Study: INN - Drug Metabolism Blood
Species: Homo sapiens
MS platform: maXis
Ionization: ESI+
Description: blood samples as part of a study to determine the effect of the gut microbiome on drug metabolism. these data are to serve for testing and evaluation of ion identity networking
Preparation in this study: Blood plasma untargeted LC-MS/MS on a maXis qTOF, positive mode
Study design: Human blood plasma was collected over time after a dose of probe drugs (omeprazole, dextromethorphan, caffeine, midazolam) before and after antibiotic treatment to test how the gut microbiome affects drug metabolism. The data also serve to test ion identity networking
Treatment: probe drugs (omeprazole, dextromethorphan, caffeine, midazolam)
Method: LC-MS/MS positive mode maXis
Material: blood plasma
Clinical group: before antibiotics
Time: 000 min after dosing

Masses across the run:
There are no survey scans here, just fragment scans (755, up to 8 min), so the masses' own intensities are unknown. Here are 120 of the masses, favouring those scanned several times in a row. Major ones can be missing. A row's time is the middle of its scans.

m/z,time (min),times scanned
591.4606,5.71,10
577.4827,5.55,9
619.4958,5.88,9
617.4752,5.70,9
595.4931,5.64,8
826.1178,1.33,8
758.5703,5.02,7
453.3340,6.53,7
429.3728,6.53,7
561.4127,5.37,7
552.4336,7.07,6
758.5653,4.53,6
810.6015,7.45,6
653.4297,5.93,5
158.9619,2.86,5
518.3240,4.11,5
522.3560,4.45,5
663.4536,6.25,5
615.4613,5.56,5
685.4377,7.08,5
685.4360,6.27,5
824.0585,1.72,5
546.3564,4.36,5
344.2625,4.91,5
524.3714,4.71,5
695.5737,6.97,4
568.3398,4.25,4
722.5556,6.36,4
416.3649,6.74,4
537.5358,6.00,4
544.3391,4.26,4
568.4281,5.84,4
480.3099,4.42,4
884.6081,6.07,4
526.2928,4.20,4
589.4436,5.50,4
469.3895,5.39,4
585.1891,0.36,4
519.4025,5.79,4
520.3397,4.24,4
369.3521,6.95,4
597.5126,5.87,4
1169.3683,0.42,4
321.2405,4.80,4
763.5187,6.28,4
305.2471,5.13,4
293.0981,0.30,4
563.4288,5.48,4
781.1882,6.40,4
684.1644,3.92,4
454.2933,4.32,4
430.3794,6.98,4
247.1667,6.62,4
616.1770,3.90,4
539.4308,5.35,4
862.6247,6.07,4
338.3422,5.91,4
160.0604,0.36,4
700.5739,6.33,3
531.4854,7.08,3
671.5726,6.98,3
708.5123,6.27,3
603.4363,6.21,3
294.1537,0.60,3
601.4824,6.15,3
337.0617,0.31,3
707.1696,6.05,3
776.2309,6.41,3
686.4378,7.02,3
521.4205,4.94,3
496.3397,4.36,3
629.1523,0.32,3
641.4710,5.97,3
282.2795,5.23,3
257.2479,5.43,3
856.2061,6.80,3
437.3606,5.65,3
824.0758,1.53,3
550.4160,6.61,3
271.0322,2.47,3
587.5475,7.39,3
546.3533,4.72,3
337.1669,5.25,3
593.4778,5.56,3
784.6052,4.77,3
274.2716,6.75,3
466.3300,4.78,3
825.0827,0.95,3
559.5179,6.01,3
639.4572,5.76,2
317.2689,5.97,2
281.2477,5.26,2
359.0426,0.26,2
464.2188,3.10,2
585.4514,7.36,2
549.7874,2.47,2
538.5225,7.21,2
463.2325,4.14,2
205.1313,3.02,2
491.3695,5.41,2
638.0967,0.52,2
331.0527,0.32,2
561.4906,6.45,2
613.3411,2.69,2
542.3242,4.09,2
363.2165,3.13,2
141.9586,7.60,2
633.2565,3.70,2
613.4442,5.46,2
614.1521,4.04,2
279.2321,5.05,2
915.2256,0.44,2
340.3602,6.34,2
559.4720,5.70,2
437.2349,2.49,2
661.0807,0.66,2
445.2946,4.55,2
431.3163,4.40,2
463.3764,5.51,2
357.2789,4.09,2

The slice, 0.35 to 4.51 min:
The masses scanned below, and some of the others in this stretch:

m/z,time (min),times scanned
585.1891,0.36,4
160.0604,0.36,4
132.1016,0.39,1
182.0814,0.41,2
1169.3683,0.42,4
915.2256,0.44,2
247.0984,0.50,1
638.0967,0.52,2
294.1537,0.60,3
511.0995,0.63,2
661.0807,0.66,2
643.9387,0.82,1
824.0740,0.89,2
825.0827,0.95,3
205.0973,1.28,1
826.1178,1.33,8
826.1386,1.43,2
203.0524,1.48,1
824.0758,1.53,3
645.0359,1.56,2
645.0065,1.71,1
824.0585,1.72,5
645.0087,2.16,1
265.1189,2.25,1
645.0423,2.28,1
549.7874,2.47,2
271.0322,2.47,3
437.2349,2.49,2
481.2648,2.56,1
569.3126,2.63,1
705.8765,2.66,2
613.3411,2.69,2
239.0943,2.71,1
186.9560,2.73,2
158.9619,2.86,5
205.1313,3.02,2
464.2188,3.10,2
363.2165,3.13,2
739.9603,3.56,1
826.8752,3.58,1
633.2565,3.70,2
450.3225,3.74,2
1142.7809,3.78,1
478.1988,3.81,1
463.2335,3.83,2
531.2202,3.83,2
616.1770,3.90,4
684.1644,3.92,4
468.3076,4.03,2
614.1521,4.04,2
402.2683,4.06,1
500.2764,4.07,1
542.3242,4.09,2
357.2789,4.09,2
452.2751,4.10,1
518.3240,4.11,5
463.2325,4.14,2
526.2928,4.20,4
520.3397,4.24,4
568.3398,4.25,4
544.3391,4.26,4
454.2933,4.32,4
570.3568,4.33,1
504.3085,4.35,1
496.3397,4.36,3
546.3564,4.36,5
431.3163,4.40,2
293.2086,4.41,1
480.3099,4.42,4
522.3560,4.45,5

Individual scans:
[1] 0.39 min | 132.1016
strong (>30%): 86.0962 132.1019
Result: Ion C6H14NO2+, likely [M+H]+ of C6H13NO2; structure open. Likely class: Carboxylic acids and derivatives.
Possible structures for C6H13NO2 [M+H]+ (probability):
- Leucine, CC(C)CC(N)C(=O)O: 0.50
- Isoleucine, CCC(C)C(N)C(=O)O: 0.06
- something else: 0.44
Peaks:
- 132.1019: C6H14NO2+ (precursor)
- 86.0962: C5H12N+ (loss of CH2O2)

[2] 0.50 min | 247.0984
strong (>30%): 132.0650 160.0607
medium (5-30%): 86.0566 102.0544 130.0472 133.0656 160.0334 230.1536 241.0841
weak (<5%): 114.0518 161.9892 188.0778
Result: No confident formula. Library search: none.

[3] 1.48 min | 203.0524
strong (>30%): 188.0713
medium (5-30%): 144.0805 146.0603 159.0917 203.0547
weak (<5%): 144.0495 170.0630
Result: Reads as calcium adduct ion (CaC6H15N2OS+).

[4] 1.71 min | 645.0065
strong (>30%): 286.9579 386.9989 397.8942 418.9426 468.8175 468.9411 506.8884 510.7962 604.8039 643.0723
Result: Likely inorganic or metal-containing ion.

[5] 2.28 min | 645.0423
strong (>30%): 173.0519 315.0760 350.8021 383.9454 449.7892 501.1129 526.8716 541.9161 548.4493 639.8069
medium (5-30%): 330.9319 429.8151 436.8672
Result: Likely inorganic or metal-containing ion.

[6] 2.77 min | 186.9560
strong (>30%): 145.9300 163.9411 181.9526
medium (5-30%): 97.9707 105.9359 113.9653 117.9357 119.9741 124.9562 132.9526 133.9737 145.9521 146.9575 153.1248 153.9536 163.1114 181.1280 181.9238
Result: Likely inorganic or metal-containing ion.

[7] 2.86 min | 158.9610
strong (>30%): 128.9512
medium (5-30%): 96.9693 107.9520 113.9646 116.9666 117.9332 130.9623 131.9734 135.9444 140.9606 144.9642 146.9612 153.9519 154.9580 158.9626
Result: Likely inorganic or metal-containing ion.

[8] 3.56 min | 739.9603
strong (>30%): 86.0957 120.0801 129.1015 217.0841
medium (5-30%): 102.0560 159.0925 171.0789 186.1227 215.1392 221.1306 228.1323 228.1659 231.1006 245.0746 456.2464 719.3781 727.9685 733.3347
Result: By mass alone: 120.0801 C8H10N+, 86.0957 C5H12N+. Possible markers: 120.0801 (phenylalanine immonium), 86.0957 (leucine or isoleucine immonium). No confident formula. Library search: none.

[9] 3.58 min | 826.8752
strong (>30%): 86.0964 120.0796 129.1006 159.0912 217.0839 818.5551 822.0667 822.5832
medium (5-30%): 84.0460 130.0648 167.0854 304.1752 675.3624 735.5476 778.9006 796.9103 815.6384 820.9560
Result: By mass alone: 159.0912 C10H11N2+, 130.0648 C9H8N+, 86.0964 C5H12N+. Possible markers: 159.0912 (tryptophan immonium), 130.0648 (indole methylene), 86.0964 (leucine or isoleucine immonium). No confident formula. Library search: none.

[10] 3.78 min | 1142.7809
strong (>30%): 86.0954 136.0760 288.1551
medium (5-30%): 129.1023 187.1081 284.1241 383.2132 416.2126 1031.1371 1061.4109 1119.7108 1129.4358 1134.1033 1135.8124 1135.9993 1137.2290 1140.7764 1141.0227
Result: By mass alone: 136.0760 C8H10NO+, 129.1023 C6H13N2O+. Possible markers: 136.0760 (tyrosine immonium). No confident formula. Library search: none.

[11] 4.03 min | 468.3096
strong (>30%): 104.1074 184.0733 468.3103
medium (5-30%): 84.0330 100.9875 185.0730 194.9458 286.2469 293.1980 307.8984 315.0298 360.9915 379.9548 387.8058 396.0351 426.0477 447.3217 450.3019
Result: lysophosphatidylcholine; LPC 14:0; C22H46NO7P; [M+H]+. Branching and the place of the chain on the backbone are not determined.
Peaks:
- 468.3103: C22H47NO7P+ (precursor)
- 184.0733: C5H15NO4P+
- 104.1074: C5H14NO+
- 100.9875: C3HO4+

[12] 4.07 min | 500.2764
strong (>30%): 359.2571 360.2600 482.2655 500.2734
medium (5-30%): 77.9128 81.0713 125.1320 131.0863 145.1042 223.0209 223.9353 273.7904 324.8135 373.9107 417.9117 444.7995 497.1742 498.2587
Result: Lipid: LPE 20:5 (C25H42NO7P, [M+H]+).
Peaks:
- 500.2734: C25H43NO7P+ (precursor)
- 482.2655: C25H41NO6P+ (loss of H2O)
- 359.2571: C23H35O3+ (loss of C2H8NO4P)
- 131.0863: C10H11+
- 125.1320: C9H17+

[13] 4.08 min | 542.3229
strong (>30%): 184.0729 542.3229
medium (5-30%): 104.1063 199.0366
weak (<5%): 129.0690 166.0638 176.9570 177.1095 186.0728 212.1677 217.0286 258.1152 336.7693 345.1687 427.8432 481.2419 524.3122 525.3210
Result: Fragments are those of a lysophosphatidylcholine. Mass fits LPC 20:5, C28H48NO7P, as [M+H]+.
Peaks:
- 542.3229: C28H49NO7P+ (precursor)
- 524.3122: C28H47NO6P+ (loss of H2O)
- 199.0366: C5H12O6P+
- 184.0729: C5H15NO4P+
- 129.0690: C10H9+
- 104.1063: C5H14NO+

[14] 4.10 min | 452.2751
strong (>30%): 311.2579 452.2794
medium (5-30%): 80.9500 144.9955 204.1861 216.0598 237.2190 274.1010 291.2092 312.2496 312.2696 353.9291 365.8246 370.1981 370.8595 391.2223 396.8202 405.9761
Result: lysophosphatidylethanolamine; LPE 16:1; C21H42NO7P; [M+H]+.
Peaks:
- 452.2794: C21H43NO7P+ (precursor)
- 391.2223: C19H36O6P+ (loss of C2H7NO)
- 370.1981: C15H33NO7P+ (loss of C6H10)
- 311.2579: C19H35O3+ (loss of C2H8NO4P)
- 291.2092: C15H32O3P+ (loss of C6H11NO4)

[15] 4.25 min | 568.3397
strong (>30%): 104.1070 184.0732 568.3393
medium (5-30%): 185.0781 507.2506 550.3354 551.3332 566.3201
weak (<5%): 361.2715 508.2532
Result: Fragments are those of a lysophosphatidylcholine. Mass fits LPC 22:6, C30H50NO7P, as [M+H]+. Double-bond position and branching are not determined.
Peaks:
- 568.3393: C30H51NO7P+ (precursor)
- 184.0732: C5H15NO4P+
- 104.1070: C5H14NO+

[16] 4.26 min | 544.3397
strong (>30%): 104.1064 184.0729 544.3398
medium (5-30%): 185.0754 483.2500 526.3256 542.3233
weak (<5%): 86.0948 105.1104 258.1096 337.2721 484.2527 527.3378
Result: Likely the lipid LPC 20:4 (C28H50NO7P, [M+H]+).
Peaks:
- 544.3398: C28H51NO7P+ (precursor)
- 184.0729: C5H15NO4P+
- 104.1064: C5H14NO+

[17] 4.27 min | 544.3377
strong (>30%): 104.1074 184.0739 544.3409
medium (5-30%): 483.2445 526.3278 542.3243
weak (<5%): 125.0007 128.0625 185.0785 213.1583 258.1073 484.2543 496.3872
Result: [M+H]+ of LPC 20:4, C28H50NO7P (rule-based lipid annotation).
Peaks:
- 544.3409: C28H51NO7P+ (precursor)
- 526.3278: C28H49NO6P+ (loss of H2O)
- 184.0739: C5H15NO4P+
- 104.1074: C5H14NO+

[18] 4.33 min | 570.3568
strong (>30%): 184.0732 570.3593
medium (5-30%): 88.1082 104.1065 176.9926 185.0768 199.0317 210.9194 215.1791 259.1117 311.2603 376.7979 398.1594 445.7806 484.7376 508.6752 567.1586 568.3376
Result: Level 3: LPC 22:5 | C30H52NO7P | [M+H]+.
Peaks:
- 570.3593: C30H53NO7P+ (precursor)
- 311.2603: C22H33N+•
- 259.1117: C19H15O+
- 215.1791: C16H23+
- 184.0732: C5H15NO4P+
- 104.1065: C5H14NO+

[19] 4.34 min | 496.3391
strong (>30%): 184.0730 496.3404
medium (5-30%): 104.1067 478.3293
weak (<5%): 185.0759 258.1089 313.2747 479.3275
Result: Level 3: LPC 16:0 | C24H50NO7P | [M+H]+.
Peaks:
- 496.3404: C24H51NO7P+ (precursor)
- 478.3293: C24H49NO6P+ (loss of H2O)
- 184.0730: C5H15NO4P+
- 104.1067: C5H14NO+

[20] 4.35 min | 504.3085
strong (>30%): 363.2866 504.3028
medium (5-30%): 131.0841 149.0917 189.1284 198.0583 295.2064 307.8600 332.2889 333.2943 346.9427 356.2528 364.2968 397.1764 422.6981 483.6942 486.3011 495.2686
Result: Fragments are those of a lysophosphatidylethanolamine. Mass fits LPE 20:3, C25H46NO7P, as [M+H]+. Double-bond position and branching are not determined.
Peaks:
- 504.3028: C25H47NO7P+ (precursor)
- 364.2968: C19H43NO3P+ (loss of C6H4O4)

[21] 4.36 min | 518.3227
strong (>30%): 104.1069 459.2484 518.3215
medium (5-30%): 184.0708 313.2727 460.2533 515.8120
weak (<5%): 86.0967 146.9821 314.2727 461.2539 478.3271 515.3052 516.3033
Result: [M+Na]+ of C24H50NO7P. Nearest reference: LPC 16:0; the fit is partial.
Peaks:
- 518.3215: C24H50NNaO7P+ (precursor)
- 459.2484: C21H41NaO7P+ (loss of C3H9N)
- 313.2727: C19H37O3+
- 146.9821: C2H5NaO4P+
- 104.1069: C5H14NO+
- 86.0967: C5H12N+

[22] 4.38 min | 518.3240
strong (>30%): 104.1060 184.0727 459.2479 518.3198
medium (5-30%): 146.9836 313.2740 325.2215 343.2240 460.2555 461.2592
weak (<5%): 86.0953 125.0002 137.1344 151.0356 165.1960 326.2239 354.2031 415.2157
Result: Likely the lipid LPC 16:0 (C24H50NO7P, [M+Na]+).
Peaks:
- 518.3198: C24H50NNaO7P+ (precursor)
- 459.2479: C21H41NaO7P+ (loss of C3H9N)
- 354.2031: C15H33NO6P+ (loss of C9H17NaO)
- 343.2240: C15H36O6P+ (loss of C9H14NNaO)
- 313.2740: C19H37O3+
- 146.9836: C4H4O4P+
- 104.1060: C5H14NO+

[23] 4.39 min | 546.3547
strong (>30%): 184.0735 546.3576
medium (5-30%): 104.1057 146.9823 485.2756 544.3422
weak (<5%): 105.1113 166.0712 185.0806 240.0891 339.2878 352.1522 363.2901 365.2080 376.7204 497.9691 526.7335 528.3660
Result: Tentatively the lipid LPC 20:3 (C28H52NO7P, [M+H]+).
Peaks:
- 546.3576: C28H53NO7P+ (precursor)
- 365.2080: C17H34O6P+ (loss of C11H19NO)
- 363.2901: C23H39O3+ (loss of C5H14NO4P)
- 185.0806: C9H13O4+
- 184.0735: C5H15NO4P+

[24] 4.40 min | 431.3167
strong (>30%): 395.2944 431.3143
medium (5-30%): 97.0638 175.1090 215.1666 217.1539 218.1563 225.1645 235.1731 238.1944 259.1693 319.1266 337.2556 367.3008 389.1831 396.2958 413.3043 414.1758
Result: Tentative composition C27H43O4+.

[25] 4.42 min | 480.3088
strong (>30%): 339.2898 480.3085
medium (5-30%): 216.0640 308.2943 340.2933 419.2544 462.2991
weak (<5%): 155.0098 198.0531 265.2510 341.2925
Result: [M+H]+ of LPE 18:1, C23H46NO7P (rule-based lipid annotation).
Peaks:
- 480.3085: C23H47NO7P+ (precursor)
- 462.2991: C23H45NO6P+ (loss of H2O)
- 419.2544: C21H40O6P+ (loss of C2H7NO)
- 339.2898: C21H39O3+ (loss of C2H8NO4P)
- 308.2943: C20H38NO+ (loss of C3H9O6P)
- 155.0098: C3H8O5P+

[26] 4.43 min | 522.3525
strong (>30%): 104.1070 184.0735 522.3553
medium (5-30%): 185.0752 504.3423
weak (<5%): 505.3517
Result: LPC 18:1, C26H52NO7P, [M+H]+; lysophosphatidylcholine by its class-specific fragments. The chain is known only by its carbons and double bonds.
Peaks:
- 522.3553: C26H53NO7P+ (precursor)
- 504.3423: C26H51NO6P+ (loss of H2O)
- 184.0735: C5H15NO4P+
- 104.1070: C5H14NO+

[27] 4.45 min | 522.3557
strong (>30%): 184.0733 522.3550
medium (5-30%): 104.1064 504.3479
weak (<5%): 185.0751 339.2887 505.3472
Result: Fragments are those of a lysophosphatidylcholine. Mass fits LPC 18:1, C26H52NO7P, as [M+H]+.
Peaks:
- 522.3550: C26H53NO7P+ (precursor)
- 184.0733: C5H15NO4P+
- 104.1064: C5H14NO+

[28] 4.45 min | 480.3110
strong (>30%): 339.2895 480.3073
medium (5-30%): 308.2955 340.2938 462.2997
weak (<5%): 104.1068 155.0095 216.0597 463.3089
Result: Lipid: LPE 18:1 (C23H46NO7P, [M+H]+).
Peaks:
- 480.3073: C23H47NO7P+ (precursor)
- 339.2895: C21H39O3+ (loss of C2H8NO4P)
- 308.2955: C20H38NO+ (loss of C3H9O6P)
- 155.0095: C3H8O5P+

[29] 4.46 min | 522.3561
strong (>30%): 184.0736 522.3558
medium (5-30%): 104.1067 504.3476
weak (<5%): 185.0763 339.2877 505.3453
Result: lysophosphatidylcholine; LPC 18:1; C26H52NO7P; [M+H]+.
Peaks:
- 522.3558: C26H53NO7P+ (precursor)
- 184.0736: C5H15NO4P+
- 104.1067: C5H14NO+

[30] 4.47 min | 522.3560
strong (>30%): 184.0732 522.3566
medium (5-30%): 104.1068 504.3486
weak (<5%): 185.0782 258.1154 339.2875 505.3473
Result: lysophosphatidylcholine; LPC 18:1; C26H52NO7P; [M+H]+.
Peaks:
- 522.3566: C26H53NO7P+ (precursor)
- 184.0732: C5H15NO4P+
- 104.1068: C5H14NO+

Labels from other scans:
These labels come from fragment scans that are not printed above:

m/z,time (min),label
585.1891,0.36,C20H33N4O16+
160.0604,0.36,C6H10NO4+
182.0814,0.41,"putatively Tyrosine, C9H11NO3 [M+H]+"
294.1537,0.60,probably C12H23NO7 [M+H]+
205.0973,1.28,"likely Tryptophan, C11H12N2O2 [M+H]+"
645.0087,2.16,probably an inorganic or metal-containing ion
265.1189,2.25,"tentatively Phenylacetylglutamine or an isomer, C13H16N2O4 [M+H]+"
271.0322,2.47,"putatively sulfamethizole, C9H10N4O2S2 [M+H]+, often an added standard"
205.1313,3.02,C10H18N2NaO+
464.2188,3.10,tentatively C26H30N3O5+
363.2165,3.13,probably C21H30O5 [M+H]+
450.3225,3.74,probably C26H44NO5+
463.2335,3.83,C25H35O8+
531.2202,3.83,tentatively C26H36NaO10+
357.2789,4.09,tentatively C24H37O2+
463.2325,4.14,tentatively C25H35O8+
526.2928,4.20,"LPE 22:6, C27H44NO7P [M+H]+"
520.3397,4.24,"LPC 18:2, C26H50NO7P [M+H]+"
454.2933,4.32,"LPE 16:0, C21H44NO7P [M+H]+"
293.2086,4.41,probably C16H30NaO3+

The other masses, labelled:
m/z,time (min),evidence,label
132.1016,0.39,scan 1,probably C6H13NO2 [M+H]+
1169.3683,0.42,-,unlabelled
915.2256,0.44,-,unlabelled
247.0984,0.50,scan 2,unlabelled
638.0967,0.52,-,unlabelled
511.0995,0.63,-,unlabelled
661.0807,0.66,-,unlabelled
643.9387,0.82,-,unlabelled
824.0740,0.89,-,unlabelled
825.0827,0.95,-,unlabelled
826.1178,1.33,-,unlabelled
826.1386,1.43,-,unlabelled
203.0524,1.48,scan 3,probably a calcium adduct ion
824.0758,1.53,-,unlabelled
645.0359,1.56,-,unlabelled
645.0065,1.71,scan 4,probably an inorganic or metal-containing ion
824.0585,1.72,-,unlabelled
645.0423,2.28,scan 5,probably an inorganic or metal-containing ion
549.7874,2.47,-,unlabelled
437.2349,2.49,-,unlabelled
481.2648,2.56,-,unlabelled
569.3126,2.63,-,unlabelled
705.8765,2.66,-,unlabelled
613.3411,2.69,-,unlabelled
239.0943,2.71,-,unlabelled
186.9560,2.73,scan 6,probably an inorganic or metal-containing ion
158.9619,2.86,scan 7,probably an inorganic or metal-containing ion
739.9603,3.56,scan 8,unlabelled
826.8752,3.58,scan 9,unlabelled
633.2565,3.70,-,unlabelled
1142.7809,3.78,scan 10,unlabelled
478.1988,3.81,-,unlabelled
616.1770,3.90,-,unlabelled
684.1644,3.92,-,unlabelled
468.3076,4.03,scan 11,"LPC 14:0, C22H46NO7P [M+H]+"
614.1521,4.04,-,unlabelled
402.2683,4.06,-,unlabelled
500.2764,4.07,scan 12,"LPE 20:5, C25H42NO7P [M+H]+"
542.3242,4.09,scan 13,"LPC 20:5, C28H48NO7P [M+H]+"
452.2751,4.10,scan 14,"LPE 16:1, C21H42NO7P [M+H]+"
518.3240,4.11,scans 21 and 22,"likely LPC 16:0, C24H50NO7P [M+Na]+"
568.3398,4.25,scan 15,"LPC 22:6, C30H50NO7P [M+H]+"
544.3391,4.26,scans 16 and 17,"likely LPC 20:4, C28H50NO7P [M+H]+"
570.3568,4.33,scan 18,"LPC 22:5, C30H52NO7P [M+H]+"
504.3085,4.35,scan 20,"LPE 20:3, C25H46NO7P [M+H]+"
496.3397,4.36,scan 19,"LPC 16:0, C24H50NO7P [M+H]+"
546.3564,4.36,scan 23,"tentatively LPC 20:3, C28H52NO7P [M+H]+"
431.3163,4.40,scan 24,tentatively C27H43O4+
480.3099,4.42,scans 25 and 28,"LPE 18:1, C23H46NO7P [M+H]+"
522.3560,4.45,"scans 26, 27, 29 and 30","LPC 18:1, C26H52NO7P [M+H]+"